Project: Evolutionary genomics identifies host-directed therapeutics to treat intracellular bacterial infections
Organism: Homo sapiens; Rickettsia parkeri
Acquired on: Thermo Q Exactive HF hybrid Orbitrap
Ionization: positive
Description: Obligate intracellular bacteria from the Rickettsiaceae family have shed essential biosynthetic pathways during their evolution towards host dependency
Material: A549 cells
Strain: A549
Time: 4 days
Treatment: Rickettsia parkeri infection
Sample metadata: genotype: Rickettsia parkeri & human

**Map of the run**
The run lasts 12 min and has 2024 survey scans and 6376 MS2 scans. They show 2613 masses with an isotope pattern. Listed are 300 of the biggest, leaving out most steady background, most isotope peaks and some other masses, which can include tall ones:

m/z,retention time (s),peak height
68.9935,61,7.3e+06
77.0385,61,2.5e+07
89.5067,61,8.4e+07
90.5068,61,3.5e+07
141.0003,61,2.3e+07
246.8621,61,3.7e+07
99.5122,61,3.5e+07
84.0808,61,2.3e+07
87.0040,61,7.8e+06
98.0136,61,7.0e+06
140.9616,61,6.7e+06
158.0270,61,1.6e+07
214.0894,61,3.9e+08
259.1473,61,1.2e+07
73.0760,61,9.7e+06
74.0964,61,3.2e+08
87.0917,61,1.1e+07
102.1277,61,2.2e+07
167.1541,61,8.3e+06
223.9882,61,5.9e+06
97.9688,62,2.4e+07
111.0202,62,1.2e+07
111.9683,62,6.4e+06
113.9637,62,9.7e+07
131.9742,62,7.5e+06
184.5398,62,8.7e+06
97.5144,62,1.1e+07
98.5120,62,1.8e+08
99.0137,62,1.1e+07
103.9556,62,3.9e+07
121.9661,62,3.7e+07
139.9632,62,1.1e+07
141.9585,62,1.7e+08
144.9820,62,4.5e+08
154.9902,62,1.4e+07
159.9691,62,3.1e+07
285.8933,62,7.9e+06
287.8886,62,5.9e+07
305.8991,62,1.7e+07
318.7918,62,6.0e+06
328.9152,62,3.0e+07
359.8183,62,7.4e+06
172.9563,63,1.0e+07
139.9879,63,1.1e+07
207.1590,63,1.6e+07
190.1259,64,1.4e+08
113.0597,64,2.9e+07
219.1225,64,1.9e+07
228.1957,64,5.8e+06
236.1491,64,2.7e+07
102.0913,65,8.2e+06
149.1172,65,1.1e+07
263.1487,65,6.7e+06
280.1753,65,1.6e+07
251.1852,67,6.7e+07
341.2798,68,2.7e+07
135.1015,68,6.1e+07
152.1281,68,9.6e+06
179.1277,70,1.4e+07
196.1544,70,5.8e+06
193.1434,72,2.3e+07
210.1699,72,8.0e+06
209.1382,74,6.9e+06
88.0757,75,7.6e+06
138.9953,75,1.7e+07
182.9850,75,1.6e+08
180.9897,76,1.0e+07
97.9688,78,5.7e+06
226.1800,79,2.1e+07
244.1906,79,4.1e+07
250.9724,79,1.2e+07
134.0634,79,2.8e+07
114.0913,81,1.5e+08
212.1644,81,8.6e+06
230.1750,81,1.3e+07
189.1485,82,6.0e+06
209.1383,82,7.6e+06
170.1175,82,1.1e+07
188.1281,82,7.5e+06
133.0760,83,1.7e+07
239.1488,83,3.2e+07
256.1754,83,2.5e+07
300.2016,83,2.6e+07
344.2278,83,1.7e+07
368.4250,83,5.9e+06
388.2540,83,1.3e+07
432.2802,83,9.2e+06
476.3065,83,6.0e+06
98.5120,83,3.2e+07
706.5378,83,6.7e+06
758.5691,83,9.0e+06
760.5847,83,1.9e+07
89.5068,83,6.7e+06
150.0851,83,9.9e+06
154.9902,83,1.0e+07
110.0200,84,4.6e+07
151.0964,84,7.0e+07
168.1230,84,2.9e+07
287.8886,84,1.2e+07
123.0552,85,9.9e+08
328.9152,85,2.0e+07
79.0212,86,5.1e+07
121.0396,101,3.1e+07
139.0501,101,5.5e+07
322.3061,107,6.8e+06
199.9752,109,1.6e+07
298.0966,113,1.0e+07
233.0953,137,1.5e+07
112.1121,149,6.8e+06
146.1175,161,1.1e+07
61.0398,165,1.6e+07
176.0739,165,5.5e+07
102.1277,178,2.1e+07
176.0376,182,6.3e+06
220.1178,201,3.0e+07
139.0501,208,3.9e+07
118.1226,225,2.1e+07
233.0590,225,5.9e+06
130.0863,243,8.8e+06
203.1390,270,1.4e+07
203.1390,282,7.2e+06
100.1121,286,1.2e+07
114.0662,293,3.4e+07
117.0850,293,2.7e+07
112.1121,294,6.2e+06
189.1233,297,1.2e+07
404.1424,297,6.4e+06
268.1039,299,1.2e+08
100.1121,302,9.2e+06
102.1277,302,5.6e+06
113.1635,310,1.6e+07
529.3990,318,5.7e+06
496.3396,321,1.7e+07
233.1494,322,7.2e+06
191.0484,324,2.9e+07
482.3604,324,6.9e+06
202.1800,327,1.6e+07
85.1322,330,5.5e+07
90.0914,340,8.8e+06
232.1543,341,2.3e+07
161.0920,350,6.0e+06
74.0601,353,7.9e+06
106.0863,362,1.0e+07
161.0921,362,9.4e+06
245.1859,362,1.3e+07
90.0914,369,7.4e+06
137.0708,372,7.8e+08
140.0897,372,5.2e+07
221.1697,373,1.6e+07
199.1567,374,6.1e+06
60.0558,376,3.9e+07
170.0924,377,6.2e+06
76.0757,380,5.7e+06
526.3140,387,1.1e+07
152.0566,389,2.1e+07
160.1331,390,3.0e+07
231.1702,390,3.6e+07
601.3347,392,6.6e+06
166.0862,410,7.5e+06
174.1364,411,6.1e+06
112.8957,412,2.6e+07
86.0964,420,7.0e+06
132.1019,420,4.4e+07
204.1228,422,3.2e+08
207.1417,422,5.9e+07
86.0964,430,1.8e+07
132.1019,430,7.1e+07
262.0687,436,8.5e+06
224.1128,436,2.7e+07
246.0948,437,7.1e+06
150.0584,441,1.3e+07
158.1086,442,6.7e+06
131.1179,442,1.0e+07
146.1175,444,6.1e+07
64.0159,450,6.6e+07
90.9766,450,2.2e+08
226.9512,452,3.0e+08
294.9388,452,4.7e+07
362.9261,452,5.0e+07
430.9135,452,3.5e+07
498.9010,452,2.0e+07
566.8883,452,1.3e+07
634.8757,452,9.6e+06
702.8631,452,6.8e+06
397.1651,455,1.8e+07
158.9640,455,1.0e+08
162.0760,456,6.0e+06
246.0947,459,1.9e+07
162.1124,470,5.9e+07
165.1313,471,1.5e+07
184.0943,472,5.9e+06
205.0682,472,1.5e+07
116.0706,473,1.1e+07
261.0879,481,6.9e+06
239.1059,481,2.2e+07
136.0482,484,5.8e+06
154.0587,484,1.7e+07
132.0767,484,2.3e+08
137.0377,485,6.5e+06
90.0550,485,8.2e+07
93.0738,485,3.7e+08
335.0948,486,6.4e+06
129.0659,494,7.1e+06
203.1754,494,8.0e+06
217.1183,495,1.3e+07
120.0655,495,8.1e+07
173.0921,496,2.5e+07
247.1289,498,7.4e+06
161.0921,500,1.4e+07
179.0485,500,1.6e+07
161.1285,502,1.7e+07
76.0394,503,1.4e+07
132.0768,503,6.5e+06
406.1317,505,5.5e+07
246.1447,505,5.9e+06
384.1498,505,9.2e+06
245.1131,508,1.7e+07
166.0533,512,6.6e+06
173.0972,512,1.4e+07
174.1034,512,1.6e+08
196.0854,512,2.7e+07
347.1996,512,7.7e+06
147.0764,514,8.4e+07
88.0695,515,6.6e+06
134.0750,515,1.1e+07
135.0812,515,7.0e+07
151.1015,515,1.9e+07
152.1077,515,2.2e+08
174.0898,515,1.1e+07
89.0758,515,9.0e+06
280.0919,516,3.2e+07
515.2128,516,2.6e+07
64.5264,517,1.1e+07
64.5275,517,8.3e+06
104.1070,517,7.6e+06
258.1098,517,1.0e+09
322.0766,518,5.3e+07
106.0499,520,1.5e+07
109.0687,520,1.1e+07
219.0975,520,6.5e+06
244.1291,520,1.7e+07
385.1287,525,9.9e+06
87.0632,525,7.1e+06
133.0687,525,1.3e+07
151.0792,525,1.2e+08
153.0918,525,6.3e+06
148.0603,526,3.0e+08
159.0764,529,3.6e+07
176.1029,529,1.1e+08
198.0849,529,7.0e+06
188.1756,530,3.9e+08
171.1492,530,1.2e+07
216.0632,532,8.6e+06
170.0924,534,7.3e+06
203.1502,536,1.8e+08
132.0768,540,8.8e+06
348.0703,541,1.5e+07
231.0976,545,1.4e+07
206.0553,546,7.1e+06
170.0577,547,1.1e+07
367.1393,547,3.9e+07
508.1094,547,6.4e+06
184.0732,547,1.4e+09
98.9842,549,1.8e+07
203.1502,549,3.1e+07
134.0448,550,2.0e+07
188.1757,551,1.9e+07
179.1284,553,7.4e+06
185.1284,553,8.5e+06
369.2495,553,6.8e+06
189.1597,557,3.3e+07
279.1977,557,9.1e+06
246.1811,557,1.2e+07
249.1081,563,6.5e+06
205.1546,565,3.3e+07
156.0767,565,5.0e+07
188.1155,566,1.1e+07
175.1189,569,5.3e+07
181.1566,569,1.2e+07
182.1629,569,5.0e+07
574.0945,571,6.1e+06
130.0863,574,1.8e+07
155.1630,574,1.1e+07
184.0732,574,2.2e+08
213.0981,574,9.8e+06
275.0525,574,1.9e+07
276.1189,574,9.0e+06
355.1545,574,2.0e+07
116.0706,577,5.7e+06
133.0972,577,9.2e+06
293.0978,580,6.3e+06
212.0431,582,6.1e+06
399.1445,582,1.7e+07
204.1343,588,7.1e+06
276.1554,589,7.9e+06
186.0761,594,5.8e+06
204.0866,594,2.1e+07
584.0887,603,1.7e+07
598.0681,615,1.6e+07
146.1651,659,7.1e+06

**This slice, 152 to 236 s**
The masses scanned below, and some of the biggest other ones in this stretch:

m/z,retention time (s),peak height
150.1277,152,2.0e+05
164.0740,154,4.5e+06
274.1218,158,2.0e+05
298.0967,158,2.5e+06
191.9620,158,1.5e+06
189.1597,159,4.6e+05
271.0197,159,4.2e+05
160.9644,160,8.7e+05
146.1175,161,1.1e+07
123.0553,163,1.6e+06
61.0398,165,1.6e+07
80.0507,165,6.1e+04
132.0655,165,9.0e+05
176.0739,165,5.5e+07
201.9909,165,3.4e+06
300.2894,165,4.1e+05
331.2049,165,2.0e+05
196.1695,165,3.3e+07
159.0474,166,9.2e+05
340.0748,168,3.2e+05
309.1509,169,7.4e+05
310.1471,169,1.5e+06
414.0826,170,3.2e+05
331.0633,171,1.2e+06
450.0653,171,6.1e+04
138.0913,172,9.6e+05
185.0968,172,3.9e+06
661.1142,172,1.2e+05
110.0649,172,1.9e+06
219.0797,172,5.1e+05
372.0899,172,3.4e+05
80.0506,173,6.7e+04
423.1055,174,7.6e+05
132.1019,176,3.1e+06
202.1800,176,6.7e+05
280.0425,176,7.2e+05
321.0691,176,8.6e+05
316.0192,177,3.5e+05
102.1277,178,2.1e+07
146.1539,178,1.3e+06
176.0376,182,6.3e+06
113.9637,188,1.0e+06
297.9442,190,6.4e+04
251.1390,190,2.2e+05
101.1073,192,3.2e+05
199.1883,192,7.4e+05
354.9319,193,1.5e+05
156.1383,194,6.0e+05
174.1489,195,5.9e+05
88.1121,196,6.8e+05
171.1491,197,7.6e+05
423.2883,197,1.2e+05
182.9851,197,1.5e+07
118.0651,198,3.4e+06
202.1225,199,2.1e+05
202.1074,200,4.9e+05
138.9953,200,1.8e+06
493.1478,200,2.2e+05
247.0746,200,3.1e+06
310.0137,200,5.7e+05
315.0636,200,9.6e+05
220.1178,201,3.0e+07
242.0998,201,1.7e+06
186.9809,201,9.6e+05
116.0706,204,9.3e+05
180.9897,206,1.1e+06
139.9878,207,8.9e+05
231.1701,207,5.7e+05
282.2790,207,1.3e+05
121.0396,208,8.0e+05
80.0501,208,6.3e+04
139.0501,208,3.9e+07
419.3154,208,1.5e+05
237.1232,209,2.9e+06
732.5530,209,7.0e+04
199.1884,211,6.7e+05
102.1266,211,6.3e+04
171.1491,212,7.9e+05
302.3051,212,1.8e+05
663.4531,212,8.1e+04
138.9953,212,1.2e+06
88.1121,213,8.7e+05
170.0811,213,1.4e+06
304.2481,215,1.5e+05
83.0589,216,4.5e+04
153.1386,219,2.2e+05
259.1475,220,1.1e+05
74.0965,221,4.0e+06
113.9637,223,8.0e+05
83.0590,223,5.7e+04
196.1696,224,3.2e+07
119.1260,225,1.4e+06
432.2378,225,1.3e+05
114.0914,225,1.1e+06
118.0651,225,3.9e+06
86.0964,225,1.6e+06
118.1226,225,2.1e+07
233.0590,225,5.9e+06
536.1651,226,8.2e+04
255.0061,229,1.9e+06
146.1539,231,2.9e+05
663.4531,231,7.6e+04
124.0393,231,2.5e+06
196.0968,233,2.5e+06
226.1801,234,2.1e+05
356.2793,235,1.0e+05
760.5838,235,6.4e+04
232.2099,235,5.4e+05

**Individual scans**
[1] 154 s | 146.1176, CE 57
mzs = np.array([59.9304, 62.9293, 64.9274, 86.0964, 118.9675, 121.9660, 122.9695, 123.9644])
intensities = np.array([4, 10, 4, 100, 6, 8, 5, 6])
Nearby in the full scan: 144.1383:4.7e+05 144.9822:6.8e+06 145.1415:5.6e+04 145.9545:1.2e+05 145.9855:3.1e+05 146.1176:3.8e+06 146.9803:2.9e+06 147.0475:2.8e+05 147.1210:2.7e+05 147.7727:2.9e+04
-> Composition C7H16NO2+; not identified further. (p = 1.00).
Assigned peaks: 86.0964 = C5H12N+ loss of C2H4O2

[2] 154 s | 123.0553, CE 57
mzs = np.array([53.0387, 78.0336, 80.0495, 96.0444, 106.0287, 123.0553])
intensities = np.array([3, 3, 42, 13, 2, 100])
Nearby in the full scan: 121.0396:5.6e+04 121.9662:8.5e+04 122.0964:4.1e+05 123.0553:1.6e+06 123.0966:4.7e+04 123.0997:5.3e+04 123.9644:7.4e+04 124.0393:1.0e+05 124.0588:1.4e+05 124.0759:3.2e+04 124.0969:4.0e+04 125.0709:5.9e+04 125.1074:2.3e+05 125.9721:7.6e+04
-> Nicotinamide, C6H6N2O, [M+H]+, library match (level 2). SMILES NC(=O)c1cccnc1.
Assigned peaks: 123.0553 = precursor | 106.0287 = C6H4NO+ loss of NH3 | 96.0444 = C5H6NO+ loss of HCN | 80.0495 = C5H6N+ loss of HNCO | 78.0336 = C5H4N+ loss of CH3NO | 53.0387 = C4H5+ loss of C2H2N2O

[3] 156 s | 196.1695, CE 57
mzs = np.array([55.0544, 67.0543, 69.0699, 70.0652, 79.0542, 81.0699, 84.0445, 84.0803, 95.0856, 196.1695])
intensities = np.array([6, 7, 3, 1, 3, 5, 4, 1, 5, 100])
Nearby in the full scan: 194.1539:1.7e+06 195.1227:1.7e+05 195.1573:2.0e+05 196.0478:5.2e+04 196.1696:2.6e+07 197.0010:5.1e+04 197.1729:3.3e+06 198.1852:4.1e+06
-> Ion C12H22NO+, likely [M+H]+ of C12H21NO; structure open. (p = 0.75).
Assigned peaks: 196.1695 = precursor | 95.0856 = C7H11+ | 84.0803 = C5H10N+ | 84.0445 = C4H6NO+ | 81.0699 = C6H9+ | 79.0542 = C6H7+ | 70.0652 = C4H8N+ | 69.0699 = C5H9+ | 67.0543 = C5H7+ | 55.0544 = C4H7+
Structure candidates for C12H21NO [M+H]+, most likely first: 5-[(E)-oct-1-enyl]pyrrolidin-2-one, CCCCCCC=CC1CCC(=O)N1 (0.16) | other (0.84)

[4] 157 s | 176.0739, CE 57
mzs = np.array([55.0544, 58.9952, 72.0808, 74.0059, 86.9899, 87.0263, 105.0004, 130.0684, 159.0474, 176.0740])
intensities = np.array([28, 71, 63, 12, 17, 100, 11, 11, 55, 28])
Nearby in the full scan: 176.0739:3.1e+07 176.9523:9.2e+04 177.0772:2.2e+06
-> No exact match. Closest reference: S-allyl-L-cysteine, C=CCSCC(N)C(=O)O ([M+H]+ 162.0583), shifted by +14.0157 (+CH2). (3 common, 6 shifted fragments) Ion C7H14NO2S+, neutral C7H13NO2S. The formula is firmer than the structure.
Assigned peaks: 176.0740 = precursor | 159.0474 = C7H11O2S+ loss of NH3 | 130.0684 = C6H12NS+ loss of CH2O2 | 87.0263 = C4H7S+ loss of C3H7NO2 | 86.9899 = C3H3OS+ loss of C4H11NO | 74.0059 = C2H4NS+ | 58.9952 = C2H3S+ | 55.0544 = C4H7+

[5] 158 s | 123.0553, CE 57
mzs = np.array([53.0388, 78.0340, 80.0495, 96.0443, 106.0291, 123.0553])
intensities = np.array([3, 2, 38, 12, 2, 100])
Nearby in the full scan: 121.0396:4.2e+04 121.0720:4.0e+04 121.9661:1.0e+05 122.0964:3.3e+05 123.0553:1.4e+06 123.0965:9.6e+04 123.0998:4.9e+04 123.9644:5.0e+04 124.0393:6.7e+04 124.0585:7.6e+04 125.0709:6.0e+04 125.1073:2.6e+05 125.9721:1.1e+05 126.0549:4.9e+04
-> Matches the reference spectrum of Nicotinamide. Formula C6H6N2O, ion [M+H]+, structure c1ncccc1C(N)=O.
Assigned peaks: 123.0553 = precursor | 106.0291 = C6H4NO+ loss of NH3 | 96.0443 = C5H6NO+ loss of HCN | 80.0495 = C5H6N+ loss of HNCO | 78.0340 = C5H4N+ loss of CH3NO | 53.0388 = C4H5+ loss of C2H2N2O

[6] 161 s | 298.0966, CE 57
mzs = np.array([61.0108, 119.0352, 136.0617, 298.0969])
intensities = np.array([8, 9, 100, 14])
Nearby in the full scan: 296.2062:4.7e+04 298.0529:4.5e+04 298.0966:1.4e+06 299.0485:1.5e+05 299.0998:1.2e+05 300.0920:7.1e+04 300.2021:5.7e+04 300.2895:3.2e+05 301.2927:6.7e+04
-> C11H15N5O3S, seen as [M+H]+. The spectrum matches 5'-methylthioadenosine, c12ncnc(N)c1ncn2C1OC(CSC)C(O)C1O (MSI level 2).
Assigned peaks: 298.0969 = precursor | 136.0617 = C5H6N5+ protonated adenine | 119.0352 = C5H3N4+ | 61.0108 = C2H5S+

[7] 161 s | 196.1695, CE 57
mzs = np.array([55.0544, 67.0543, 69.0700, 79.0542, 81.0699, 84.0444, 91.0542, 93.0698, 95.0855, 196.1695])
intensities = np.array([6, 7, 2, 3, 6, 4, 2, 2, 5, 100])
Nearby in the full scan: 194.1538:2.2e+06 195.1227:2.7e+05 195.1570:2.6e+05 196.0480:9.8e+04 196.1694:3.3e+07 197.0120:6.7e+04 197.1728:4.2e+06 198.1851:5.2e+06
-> Composition C12H22NO+; not identified further. (p = 1.00).
Assigned peaks: 196.1695 = precursor | 95.0855 = C7H11+ | 93.0698 = C7H9+ | 91.0542 = C7H7+ | 84.0444 = C4H6NO+ | 81.0699 = C6H9+ | 79.0542 = C6H7+ | 69.0700 = C5H9+ | 67.0543 = C5H7+ | 55.0544 = C4H7+

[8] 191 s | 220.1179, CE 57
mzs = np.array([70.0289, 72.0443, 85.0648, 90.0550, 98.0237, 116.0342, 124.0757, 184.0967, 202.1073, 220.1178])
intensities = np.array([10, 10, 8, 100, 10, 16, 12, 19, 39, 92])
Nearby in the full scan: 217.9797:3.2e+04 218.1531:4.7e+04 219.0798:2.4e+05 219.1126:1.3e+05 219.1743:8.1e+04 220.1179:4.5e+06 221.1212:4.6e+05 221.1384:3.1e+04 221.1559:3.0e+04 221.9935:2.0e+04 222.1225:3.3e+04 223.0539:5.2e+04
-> C9H17NO5, seen as [M+H]+. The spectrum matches pantothenic acid, CC(C)(CO)C(O)C(=O)NCCC(=O)O (MSI level 2).
Assigned peaks: 220.1178 = precursor | 202.1073 = C9H16NO4+ loss of H2O | 184.0967 = C9H14NO3+ loss of 2 H2O | 124.0757 = C7H10NO+ | 116.0342 = C4H6NO3+ (piece *C(=O)NCCC(=O)O) | 98.0237 = C4H4NO2+ | 90.0550 = C3H8NO2+ | 85.0648 = C5H9O+ | 72.0443 = C3H6NO+ | 70.0289 = C3H4NO+

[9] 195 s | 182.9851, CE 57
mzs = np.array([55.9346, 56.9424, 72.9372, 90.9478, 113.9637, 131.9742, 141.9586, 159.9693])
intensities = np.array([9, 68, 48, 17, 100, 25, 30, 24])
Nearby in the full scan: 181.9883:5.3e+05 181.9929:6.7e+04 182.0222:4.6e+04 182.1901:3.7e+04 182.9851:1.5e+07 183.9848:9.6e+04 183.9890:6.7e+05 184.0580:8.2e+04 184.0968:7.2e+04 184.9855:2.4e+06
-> Likely inorganic or metal-containing ion. (p = 0.80)

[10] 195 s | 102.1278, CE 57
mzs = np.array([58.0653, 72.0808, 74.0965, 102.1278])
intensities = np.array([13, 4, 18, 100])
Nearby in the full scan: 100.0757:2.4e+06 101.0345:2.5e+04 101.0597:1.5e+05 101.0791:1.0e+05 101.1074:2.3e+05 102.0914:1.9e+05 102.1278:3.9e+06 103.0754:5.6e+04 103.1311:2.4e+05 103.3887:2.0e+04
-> [M+H]+ of C6H15N, probably Triethylamine, CCN(CC)CC. (p = 0.77). Class: Organonitrogen compounds.
Assigned peaks: 102.1278 = precursor | 74.0965 = C4H12N+ loss of C2H4 | 72.0808 = C4H10N+ loss of C2H6 | 58.0653 = C3H8N+ loss of C3H8
Structure candidates for C6H15N [M+H]+, most likely first: Triethylamine, CCN(CC)CC (0.77) | other (0.23)

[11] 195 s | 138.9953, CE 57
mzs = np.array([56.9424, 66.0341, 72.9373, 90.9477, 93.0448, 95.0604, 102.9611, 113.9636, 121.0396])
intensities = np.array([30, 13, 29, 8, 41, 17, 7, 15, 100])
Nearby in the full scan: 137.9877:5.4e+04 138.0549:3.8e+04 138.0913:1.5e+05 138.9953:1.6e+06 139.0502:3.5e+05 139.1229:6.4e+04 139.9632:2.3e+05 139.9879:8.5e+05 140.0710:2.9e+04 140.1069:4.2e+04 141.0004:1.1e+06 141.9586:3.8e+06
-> Likely inorganic or metal-containing ion. This scan alone may not settle the call. (p = 0.78)

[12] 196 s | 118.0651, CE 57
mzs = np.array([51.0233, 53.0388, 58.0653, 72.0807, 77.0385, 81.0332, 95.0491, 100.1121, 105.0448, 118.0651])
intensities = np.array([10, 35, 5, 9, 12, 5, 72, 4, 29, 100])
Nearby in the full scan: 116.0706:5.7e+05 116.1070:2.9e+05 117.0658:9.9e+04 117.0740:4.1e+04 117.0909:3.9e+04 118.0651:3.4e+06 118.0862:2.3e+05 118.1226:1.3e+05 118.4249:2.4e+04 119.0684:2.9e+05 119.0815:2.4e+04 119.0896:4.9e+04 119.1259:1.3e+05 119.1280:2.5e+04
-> Composition C8H8N+; not identified further.

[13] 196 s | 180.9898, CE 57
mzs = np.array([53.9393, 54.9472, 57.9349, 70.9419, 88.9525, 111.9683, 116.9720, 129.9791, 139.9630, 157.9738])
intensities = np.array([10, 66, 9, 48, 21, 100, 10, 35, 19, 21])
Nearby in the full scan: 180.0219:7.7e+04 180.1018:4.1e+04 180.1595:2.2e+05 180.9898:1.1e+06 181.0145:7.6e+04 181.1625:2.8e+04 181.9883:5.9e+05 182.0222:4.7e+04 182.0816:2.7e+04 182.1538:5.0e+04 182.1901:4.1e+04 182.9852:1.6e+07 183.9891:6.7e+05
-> Likely inorganic or metal-containing ion. (p = 0.80)

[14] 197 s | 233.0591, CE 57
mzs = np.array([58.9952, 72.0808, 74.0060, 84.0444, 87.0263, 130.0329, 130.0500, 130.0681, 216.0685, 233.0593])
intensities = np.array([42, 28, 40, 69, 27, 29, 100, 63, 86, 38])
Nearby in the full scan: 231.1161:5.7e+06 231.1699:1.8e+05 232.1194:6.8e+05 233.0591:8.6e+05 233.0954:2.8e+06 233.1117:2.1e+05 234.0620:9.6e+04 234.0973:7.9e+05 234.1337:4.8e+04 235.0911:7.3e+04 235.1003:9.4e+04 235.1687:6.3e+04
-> Tentative composition C8H13N2O4S+. (p = 0.65) The spectrum may be mixed.
Assigned peaks: 233.0593 = precursor | 130.0681 = C6H12NS+ | 130.0500 = C5H8NO3+ | 130.0329 = C5H8NOS+ | 87.0263 = C4H7S+ | 84.0444 = C4H6NO+ | 74.0060 = C2H4NS+ | 72.0808 = C4H10N+ | 58.9952 = C2H3S+

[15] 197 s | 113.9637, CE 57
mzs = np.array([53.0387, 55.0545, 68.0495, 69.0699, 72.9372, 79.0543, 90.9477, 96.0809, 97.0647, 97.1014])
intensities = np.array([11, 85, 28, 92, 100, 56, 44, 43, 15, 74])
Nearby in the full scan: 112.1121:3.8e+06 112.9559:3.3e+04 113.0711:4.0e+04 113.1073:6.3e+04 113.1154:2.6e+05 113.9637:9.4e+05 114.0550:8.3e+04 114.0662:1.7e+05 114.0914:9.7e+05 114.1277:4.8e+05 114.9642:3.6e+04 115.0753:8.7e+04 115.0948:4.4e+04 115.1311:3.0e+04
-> Probably not a sample metabolite as such: iron adduct ion, FeC2H4NO+. This scan alone may not settle the call. (p = 0.95) The spectrum may be mixed.

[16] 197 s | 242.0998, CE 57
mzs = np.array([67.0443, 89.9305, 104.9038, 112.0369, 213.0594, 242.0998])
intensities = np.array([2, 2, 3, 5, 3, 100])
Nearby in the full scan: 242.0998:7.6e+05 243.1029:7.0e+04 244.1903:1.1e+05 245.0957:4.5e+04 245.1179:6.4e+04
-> Elutes with scan 8, and together they fit one molecule, C9H17NO5, as [M+H]+ there and [M+Na]+ here. The ion is then C9H17NNaO5+.

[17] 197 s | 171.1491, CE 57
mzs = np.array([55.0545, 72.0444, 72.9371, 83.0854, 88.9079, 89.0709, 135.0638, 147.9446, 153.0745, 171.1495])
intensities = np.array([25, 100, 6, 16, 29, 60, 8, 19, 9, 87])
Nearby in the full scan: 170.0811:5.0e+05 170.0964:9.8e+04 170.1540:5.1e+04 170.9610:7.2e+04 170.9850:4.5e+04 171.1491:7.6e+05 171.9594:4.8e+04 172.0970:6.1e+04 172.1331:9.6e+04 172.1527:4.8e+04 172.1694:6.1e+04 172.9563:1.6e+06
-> [M+H]+ of C9H18N2O, probably 3-Cyclohexyl-1,1-dimethylurea, CN(C)C(=O)NC1CCCCC1. (p = 0.71).
Assigned peaks: 171.1495 = precursor | 89.0709 = C3H9N2O+ loss of C6H10 | 83.0854 = C6H11+ (piece *C1CCCCC1) | 72.0444 = C3H6NO+ loss of C6H13N | 55.0545 = C4H7+
Structure candidates for C9H18N2O [M+H]+, most likely first: 3-Cyclohexyl-1,1-dimethylurea, CN(C)C(=O)NC1CCCCC1 (0.71) | other (0.29)

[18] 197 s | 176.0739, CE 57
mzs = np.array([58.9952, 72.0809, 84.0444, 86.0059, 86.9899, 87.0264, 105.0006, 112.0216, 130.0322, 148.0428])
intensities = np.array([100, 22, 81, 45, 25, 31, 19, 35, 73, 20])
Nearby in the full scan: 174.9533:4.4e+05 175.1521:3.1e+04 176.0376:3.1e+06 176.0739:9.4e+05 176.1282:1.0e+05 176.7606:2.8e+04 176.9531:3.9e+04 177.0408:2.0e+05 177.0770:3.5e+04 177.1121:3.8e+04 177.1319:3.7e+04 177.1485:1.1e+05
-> Ion C7H14NO2S+, likely [M+H]+ of C7H13NO2S; structure open. (p = 0.82) The spectrum may be mixed.
Assigned peaks: 148.0428 = C5H10NO2S+ loss of C2H4 | 130.0322 = C5H8NOS+ loss of C2H6O | 112.0216 = C5H6NS+ | 105.0006 = C3H5O2S+ loss of C4H9N | 87.0264 = C4H7S+ loss of C3H7NO2 | 86.9899 = C3H3OS+ loss of C4H11NO | 86.0059 = C3H4NS+ loss of C4H10O2 | 84.0444 = C4H6NO+ loss of C3H8OS | 72.0809 = C4H10N+ | 58.9952 = C2H3S+
Structure candidates for C7H13NO2S [M+H]+, most likely first: 2-propyl-1,3-thiazolidine-4-carboxylic acid, CCCC1NC(C(=O)O)CS1 (0.18) | 2-propan-2-yl-1,3-thiazolidine-4-carboxylic acid, CC(C)C1NC(C(=O)O)CS1 (0.07) | other (0.75)

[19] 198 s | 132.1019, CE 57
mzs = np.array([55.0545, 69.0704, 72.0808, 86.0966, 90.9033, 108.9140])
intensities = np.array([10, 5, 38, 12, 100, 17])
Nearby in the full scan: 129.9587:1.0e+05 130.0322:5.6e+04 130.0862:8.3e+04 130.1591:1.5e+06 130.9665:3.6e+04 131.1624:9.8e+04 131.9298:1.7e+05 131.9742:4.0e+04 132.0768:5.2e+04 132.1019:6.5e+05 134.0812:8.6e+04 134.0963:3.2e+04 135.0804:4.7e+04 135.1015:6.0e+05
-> Ion C6H14NO2+, likely [M+H]+ of C6H13NO2; structure open. Some main peaks are unassigned, so the spectrum may be mixed.

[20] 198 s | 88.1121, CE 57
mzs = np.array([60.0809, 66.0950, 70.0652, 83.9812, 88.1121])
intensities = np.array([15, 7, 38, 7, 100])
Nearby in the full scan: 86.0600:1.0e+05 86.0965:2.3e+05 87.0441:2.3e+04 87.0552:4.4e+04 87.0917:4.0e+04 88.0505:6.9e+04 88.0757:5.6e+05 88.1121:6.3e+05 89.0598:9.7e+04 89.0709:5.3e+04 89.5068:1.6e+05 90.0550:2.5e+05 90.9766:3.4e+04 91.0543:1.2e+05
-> Composition C5H14N+; not identified further. This scan alone may not settle the call.

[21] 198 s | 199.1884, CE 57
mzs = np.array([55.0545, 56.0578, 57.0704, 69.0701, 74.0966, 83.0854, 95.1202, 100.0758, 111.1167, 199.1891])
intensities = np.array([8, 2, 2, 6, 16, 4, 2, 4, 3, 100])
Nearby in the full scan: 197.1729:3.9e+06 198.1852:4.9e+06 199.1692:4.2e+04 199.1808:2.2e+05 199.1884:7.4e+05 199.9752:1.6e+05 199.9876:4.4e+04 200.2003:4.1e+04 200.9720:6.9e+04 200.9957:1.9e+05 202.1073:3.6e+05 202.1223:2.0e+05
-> Tentatively Azacyclotridecan-2-one, O=C1CCCCCCCCCCCN1 (C12H23NO, [M+H]+). What was isolated is the M+1 isotope of that ion. (p = 0.70)

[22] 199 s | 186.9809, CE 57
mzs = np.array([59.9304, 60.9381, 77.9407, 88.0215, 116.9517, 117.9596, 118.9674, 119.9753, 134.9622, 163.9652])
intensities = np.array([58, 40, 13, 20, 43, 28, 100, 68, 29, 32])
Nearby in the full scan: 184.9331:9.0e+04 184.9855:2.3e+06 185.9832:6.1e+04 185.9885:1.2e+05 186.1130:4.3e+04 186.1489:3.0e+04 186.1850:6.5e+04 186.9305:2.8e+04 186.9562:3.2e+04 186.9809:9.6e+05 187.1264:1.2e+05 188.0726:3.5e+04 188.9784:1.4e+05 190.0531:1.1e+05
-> Likely inorganic or metal-containing ion. (p = 0.80)

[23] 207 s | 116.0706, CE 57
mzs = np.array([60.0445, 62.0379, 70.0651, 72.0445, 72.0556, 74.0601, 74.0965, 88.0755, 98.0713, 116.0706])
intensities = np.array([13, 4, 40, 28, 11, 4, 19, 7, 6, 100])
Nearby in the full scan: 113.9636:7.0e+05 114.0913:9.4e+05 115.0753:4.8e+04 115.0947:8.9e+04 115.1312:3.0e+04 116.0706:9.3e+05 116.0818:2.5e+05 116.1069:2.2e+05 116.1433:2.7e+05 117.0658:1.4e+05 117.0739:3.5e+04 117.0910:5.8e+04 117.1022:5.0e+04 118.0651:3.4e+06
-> Tentatively Proline, O=C(O)C1CCCN1 or a related isomer (C5H9NO2, [M+H]+). (p = 0.54).
Assigned peaks: 116.0706 = precursor | 88.0755 = C4H10NO+ loss of CO | 74.0601 = C3H8NO+ loss of C2H2O | 72.0445 = C3H6NO+ loss of C2H4O | 70.0651 = C4H8N+ loss of CH2O2 | 60.0445 = C2H6NO+ loss of C3H4O
Structure candidates for C5H9NO2 [M+H]+, most likely first: Proline, O=C(O)C1CCCN1 (0.37) | other (0.63)

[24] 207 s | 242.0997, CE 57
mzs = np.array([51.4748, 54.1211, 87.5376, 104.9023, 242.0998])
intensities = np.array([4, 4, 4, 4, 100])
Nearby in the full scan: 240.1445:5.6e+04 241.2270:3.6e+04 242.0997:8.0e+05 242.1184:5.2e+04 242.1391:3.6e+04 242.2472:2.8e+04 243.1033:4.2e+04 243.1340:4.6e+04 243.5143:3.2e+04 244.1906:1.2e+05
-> This mass peaks at the same time as that of scan 8, and the two masses fit one molecule, C9H17NO5, as [M+H]+ there and [M+Na]+ here. So this ion is probably C9H17NNaO5+.

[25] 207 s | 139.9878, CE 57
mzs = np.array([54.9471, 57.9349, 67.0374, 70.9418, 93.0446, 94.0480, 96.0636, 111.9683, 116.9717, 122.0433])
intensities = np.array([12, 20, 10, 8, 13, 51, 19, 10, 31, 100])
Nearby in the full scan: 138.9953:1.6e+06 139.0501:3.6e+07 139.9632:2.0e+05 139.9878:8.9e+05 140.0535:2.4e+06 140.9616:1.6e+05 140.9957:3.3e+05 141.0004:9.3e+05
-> Likely inorganic or metal-containing ion. This scan alone may not settle the call. (p = 0.78) The spectrum may be mixed.

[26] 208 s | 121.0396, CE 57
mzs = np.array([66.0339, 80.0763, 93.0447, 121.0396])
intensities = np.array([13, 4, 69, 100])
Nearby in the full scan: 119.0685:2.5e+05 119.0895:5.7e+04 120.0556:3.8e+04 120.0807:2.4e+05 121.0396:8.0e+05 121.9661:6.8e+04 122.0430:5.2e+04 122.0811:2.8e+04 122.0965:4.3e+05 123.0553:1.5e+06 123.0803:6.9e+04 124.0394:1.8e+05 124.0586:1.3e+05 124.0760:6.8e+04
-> Ion C6H5N2O+, likely [M+H]+ of C6H4N2O; structure open. (p = 0.90).
Assigned peaks: 121.0396 = precursor | 93.0447 = C5H5N2+ loss of CO | 66.0339 = C4H4N+ loss of C2HNO

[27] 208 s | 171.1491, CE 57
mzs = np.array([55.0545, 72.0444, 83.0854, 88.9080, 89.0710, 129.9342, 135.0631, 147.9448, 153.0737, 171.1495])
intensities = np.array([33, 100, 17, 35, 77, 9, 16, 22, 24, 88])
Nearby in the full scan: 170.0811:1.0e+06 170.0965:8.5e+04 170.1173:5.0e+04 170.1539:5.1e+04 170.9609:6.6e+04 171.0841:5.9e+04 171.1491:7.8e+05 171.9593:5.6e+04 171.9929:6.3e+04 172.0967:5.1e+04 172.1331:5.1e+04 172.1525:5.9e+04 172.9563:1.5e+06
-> [M+H]+ of C9H18N2O, probably 3-Cyclohexyl-1,1-dimethylurea, CN(C)C(=O)NC1CCCCC1. (p = 0.70).
Assigned peaks: 171.1495 = precursor | 89.0710 = C3H9N2O+ loss of C6H10 | 83.0854 = C6H11+ (piece *C1CCCCC1) | 72.0444 = C3H6NO+ loss of C6H13N | 55.0545 = C4H7+
Structure candidates for C9H18N2O [M+H]+, most likely first: 3-Cyclohexyl-1,1-dimethylurea, CN(C)C(=O)NC1CCCCC1 (0.70) | other (0.30)

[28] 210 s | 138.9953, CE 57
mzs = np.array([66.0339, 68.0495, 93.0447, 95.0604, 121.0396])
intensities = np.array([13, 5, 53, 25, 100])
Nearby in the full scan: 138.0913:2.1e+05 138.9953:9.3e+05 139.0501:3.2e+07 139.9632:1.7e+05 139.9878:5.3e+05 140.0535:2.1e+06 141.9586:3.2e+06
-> Unknown. The spectrum may be mixed.

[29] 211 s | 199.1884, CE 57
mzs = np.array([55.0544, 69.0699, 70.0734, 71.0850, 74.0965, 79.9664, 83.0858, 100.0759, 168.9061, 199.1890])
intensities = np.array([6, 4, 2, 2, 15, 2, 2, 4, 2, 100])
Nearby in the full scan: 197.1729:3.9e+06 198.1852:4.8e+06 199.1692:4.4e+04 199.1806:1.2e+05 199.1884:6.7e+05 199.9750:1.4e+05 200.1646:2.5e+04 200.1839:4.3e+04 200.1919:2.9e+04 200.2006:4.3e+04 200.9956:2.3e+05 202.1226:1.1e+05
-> Tentative composition C12H24NO+. What was isolated is the M+1 isotope of that ion. (p = 0.79)

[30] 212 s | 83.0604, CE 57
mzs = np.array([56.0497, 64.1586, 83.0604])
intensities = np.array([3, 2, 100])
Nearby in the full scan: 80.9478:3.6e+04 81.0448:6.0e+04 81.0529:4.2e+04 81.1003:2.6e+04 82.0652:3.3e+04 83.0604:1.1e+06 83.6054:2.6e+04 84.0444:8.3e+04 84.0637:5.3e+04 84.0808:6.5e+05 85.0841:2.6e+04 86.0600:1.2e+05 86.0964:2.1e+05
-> Ion C4H7N2+, likely [M+H]+ of C4H6N2; structure open. This scan alone may not settle the call. (p = 0.86).
Assigned peaks: 83.0604 = precursor | 56.0497 = C3H6N+ loss of HCN
Structure candidates for C4H6N2 [M+H]+, most likely first: Fomepizole, Cc1cn[nH]c1 (0.31) | 4-methylimidazole, Cc1cnc[nH]1 (0.05) | N-methylpyrazole, Cn1cccn1 (0.03) | 5-methyl-1H-pyrazole, Cc1ccn[nH]1 (0.03) | 1-Methylimidazole, Cn1ccnc1 (0.03) | other (0.55)

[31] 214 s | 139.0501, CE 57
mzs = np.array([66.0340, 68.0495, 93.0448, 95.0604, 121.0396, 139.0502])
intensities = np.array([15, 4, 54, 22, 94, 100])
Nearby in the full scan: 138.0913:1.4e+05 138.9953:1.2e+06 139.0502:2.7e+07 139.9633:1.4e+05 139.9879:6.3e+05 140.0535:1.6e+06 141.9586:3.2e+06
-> [M+H]+, C6H6N2O2, C(=CC(=O)O)c1cnc[nH]1, Urocanic acid [level 2].
Assigned peaks: 139.0502 = precursor | 121.0396 = C6H5N2O+ loss of H2O | 95.0604 = C5H7N2+ loss of CO2 | 93.0448 = C5H5N2+ loss of CH2O2 | 68.0495 = C4H6N+ loss of C2HNO2 | 66.0340 = C4H4N+ loss of C2H3NO2

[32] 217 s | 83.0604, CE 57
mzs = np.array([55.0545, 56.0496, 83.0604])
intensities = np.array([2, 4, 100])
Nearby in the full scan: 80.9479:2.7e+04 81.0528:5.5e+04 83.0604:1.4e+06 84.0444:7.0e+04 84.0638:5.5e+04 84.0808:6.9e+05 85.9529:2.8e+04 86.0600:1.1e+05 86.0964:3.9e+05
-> Ion C4H7N2+, likely [M+H]+ of C4H6N2; structure open. (p = 0.93).
Assigned peaks: 83.0604 = precursor | 56.0496 = C3H6N+ loss of HCN
Structure candidates for C4H6N2 [M+H]+, most likely first: Fomepizole, Cc1cn[nH]c1 (0.35) | 4-methylimidazole, Cc1cnc[nH]1 (0.05) | N-methylpyrazole, Cn1cccn1 (0.04) | 5-methyl-1H-pyrazole, Cc1ccn[nH]1 (0.03) | 1-Methylimidazole, Cn1ccnc1 (0.03) | other (0.50)

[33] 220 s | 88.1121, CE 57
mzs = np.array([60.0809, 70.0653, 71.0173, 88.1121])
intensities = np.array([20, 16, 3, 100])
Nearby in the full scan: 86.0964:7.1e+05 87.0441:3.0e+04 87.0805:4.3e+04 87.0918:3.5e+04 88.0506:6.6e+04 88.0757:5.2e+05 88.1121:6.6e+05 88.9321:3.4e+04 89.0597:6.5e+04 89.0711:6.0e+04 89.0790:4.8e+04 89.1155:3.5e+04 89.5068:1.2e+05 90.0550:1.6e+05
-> Composition C5H14N+; not identified further. This scan alone may not settle the call.

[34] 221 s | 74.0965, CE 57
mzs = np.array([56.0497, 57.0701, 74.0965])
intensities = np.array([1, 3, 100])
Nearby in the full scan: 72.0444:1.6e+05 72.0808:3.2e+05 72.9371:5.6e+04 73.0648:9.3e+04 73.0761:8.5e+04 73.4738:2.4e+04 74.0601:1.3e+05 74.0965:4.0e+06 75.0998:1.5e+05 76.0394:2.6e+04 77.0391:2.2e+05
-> Composition C4H12N+; not identified further. May be an in-source fragment. (p = 1.00).
Assigned peaks: 74.0965 = precursor | 57.0701 = C4H9+ loss of NH3

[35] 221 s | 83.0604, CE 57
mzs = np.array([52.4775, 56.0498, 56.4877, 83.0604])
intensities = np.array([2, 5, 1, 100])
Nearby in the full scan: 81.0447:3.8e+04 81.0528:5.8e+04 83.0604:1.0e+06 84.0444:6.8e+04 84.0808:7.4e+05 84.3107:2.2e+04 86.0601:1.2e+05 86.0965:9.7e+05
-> Ion C4H7N2+, likely [M+H]+ of C4H6N2; structure open. This scan alone may not settle the call. (p = 0.81).
Assigned peaks: 83.0604 = precursor | 56.0498 = C3H6N+ loss of HCN
Structure candidates for C4H6N2 [M+H]+, most likely first: Fomepizole, Cc1cn[nH]c1 (0.34) | other (0.66)

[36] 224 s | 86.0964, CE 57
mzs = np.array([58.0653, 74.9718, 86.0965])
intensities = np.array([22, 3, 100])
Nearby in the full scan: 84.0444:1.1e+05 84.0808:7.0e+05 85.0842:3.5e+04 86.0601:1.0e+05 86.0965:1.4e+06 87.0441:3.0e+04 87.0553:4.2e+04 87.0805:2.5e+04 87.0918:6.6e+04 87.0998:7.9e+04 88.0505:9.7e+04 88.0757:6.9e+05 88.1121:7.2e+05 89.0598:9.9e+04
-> Ion C5H12N+, likely [M+H]+ of C5H11N; structure open. This scan alone may not settle the call. (p = 0.72).
Assigned peaks: 86.0965 = precursor | 58.0653 = C3H8N+ loss of C2H4

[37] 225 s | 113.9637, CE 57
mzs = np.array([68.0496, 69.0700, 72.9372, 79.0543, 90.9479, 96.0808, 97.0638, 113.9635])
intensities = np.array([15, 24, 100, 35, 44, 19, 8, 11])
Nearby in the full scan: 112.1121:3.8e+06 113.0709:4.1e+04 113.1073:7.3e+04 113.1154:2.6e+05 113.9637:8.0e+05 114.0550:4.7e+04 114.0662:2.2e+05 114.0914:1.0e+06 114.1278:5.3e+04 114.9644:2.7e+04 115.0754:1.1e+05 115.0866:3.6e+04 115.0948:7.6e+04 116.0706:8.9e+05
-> Probably not a sample metabolite as such: iron adduct ion, FeC2H4NO+. (p = 0.97) The spectrum may be mixed.

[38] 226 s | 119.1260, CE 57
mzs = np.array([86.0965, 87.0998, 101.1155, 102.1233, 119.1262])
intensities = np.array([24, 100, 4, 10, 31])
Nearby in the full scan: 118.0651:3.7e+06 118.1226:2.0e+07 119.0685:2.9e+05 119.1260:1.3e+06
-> Composition C6H16NO+; not identified further. What was isolated is the M+1 isotope of that ion.

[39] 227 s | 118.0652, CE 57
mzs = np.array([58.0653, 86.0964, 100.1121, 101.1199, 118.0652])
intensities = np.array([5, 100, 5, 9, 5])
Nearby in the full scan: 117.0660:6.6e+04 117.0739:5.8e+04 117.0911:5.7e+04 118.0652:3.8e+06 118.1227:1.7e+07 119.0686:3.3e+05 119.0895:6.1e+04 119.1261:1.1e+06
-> Composition C8H8N+; not identified further. This scan alone may not settle the call. Some main peaks are unassigned, so the spectrum may be mixed. The spectrum may be mixed.

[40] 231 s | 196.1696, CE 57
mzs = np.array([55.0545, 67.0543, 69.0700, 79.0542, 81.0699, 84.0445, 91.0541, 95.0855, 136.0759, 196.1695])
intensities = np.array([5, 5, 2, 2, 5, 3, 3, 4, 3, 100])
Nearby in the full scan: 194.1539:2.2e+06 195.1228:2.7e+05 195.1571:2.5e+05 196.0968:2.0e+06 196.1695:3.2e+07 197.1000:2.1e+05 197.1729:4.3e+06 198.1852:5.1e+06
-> Ion C12H22NO+, likely [M+H]+ of C12H21NO; structure open. (p = 0.73).
Assigned peaks: 196.1695 = precursor | 95.0855 = C7H11+ | 91.0541 = C7H7+ | 84.0445 = C4H6NO+ | 81.0699 = C6H9+ | 79.0542 = C6H7+ | 69.0700 = C5H9+ | 67.0543 = C5H7+ | 55.0545 = C4H7+
Structure candidates for C12H21NO [M+H]+, most likely first: 5-[(E)-oct-1-enyl]pyrrolidin-2-one, CCCCCCC=CC1CCC(=O)N1 (0.16) | other (0.84)

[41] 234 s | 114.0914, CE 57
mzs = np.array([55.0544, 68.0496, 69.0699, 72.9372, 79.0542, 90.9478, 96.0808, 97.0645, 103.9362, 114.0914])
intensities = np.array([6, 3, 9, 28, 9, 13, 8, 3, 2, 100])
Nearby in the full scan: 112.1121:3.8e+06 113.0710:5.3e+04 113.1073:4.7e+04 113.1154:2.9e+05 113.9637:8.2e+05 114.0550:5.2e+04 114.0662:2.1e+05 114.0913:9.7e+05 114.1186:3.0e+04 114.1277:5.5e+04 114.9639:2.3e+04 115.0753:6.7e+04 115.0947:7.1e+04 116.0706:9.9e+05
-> Composition C6H12NO+; not identified further. The spectrum may be mixed.

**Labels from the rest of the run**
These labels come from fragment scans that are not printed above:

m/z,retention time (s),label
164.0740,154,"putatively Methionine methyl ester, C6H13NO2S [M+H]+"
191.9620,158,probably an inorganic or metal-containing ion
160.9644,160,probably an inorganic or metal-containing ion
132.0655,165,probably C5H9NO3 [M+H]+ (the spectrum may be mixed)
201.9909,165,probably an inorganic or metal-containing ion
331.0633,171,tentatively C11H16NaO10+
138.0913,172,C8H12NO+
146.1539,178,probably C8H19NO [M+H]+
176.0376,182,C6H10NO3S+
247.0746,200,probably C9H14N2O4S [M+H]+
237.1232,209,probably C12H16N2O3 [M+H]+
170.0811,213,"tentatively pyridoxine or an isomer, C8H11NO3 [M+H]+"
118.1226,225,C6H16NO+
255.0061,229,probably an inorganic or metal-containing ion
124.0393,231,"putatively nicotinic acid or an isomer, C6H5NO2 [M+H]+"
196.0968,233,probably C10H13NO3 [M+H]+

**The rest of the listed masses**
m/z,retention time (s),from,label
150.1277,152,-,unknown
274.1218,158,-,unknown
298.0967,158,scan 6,"putatively 5'-methylthioadenosine, C11H15N5O3S [M+H]+"
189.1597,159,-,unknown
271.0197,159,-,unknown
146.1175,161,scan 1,C7H16NO2+
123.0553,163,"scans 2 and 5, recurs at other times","putatively Nicotinamide, C6H6N2O [M+H]+ (perhaps background, or a peak's tail)"
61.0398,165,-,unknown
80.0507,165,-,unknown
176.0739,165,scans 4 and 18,probably C7H13NO2S [M+H]+
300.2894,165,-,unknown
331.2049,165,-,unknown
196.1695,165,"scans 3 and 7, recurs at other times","probably C12H21NO [M+H]+ (perhaps background, or a peak's tail)"
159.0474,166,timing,probably [M+H-NH3]+ of the molecule that gives 176.0739 (C7H13NO2S)
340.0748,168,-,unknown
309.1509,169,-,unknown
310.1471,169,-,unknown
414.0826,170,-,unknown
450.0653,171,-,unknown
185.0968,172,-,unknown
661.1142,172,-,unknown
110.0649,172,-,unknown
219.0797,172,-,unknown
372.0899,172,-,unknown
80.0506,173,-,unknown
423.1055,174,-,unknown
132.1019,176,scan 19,probably C6H13NO2 [M+H]+ (the spectrum may be mixed)
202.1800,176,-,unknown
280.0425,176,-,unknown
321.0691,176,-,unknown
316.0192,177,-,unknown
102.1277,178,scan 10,"likely Triethylamine, C6H15N [M+H]+, usually a lab contaminant"
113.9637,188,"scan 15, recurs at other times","probably an iron adduct ion (perhaps background, or a peak's tail)"
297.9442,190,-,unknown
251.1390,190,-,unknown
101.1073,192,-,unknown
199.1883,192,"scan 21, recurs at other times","perhaps an isotope peak of C12H24NO+ (perhaps background, or a peak's tail)"
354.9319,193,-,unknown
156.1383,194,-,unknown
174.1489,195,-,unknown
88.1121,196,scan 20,probably C5H14N+
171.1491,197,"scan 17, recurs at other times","likely 3-Cyclohexyl-1,1-dimethylurea, C9H18N2O [M+H]+ (perhaps background, or a peak's tail)"
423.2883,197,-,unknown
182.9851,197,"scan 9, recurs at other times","probably an inorganic or metal-containing ion (perhaps background, or a peak's tail)"
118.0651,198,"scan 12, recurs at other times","probably C8H8N+ (perhaps background, or a peak's tail)"
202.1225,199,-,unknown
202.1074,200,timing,probably [M+H-H2O]+ of the molecule that gives 220.1178 (putatively pantothenic acid)
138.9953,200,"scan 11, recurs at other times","probably an inorganic or metal-containing ion (perhaps background, or a peak's tail)"
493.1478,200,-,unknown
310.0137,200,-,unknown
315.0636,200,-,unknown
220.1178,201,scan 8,"putatively pantothenic acid, C9H17NO5 [M+H]+"
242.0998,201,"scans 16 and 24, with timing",probably [M+Na]+ of the molecule that gives 220.1178 (putatively pantothenic acid)
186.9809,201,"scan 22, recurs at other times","probably an inorganic or metal-containing ion (perhaps background, or a peak's tail)"
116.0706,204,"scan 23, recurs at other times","tentatively Proline or an isomer, C5H9NO2 [M+H]+ (perhaps background, or a peak's tail)"
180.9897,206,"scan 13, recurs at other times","probably an inorganic or metal-containing ion (perhaps background, or a peak's tail)"
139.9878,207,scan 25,probably an inorganic or metal-containing ion
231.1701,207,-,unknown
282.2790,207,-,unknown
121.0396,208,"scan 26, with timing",probably [M+H-H2O]+ of the molecule that gives 139.0501 (putatively Urocanic acid)
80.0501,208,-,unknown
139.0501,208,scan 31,"putatively Urocanic acid, C6H6N2O2 [M+H]+"
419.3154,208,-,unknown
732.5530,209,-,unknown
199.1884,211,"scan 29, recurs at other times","perhaps an isotope peak of C12H24NO+ (perhaps background, or a peak's tail)"
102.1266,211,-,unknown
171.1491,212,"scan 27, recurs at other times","likely 3-Cyclohexyl-1,1-dimethylurea, C9H18N2O [M+H]+ (perhaps background, or a peak's tail)"
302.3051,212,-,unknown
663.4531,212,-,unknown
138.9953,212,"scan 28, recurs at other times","unknown (perhaps background, or a peak's tail)"
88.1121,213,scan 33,probably C5H14N+
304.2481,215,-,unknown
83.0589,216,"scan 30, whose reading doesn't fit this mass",unknown
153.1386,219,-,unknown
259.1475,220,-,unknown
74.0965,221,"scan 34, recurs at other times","C4H12N+ (perhaps background, or a peak's tail)"
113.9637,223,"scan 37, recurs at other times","probably an iron adduct ion (perhaps background, or a peak's tail)"
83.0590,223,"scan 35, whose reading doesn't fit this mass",unknown
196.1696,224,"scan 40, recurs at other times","probably C12H21NO [M+H]+ (perhaps background, or a peak's tail)"
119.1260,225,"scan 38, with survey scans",probably an isotope peak of 118.1226
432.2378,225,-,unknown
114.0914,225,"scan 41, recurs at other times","probably C6H12NO+ (the spectrum may be mixed) (perhaps background, or a peak's tail)"
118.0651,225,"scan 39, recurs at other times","probably C8H8N+ (the spectrum may be mixed) (perhaps background, or a peak's tail)"
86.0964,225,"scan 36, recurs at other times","probably C5H11N [M+H]+ (perhaps background, or a peak's tail)"
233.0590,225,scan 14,tentatively C8H13N2O4S+ (the spectrum may be mixed)
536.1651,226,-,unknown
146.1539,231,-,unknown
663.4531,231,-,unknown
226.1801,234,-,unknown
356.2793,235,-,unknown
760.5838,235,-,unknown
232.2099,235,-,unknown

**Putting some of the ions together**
- At 165 s, 2 masses probably come from one molecule, C7H13NO2S: 176.0739 [M+H]+ and 159.0474 [M+H-NH3]+.
- At 201 s, 3 masses probably come from one molecule, putatively pantothenic acid (C9H17NO5): 220.1178 [M+H]+, 242.0998 [M+Na]+ and 202.1074 [M+H-H2O]+.
- At 208 s, 2 masses probably come from one molecule, putatively Urocanic acid (C6H6N2O2): 139.0501 [M+H]+ and 121.0396 [M+H-H2O]+.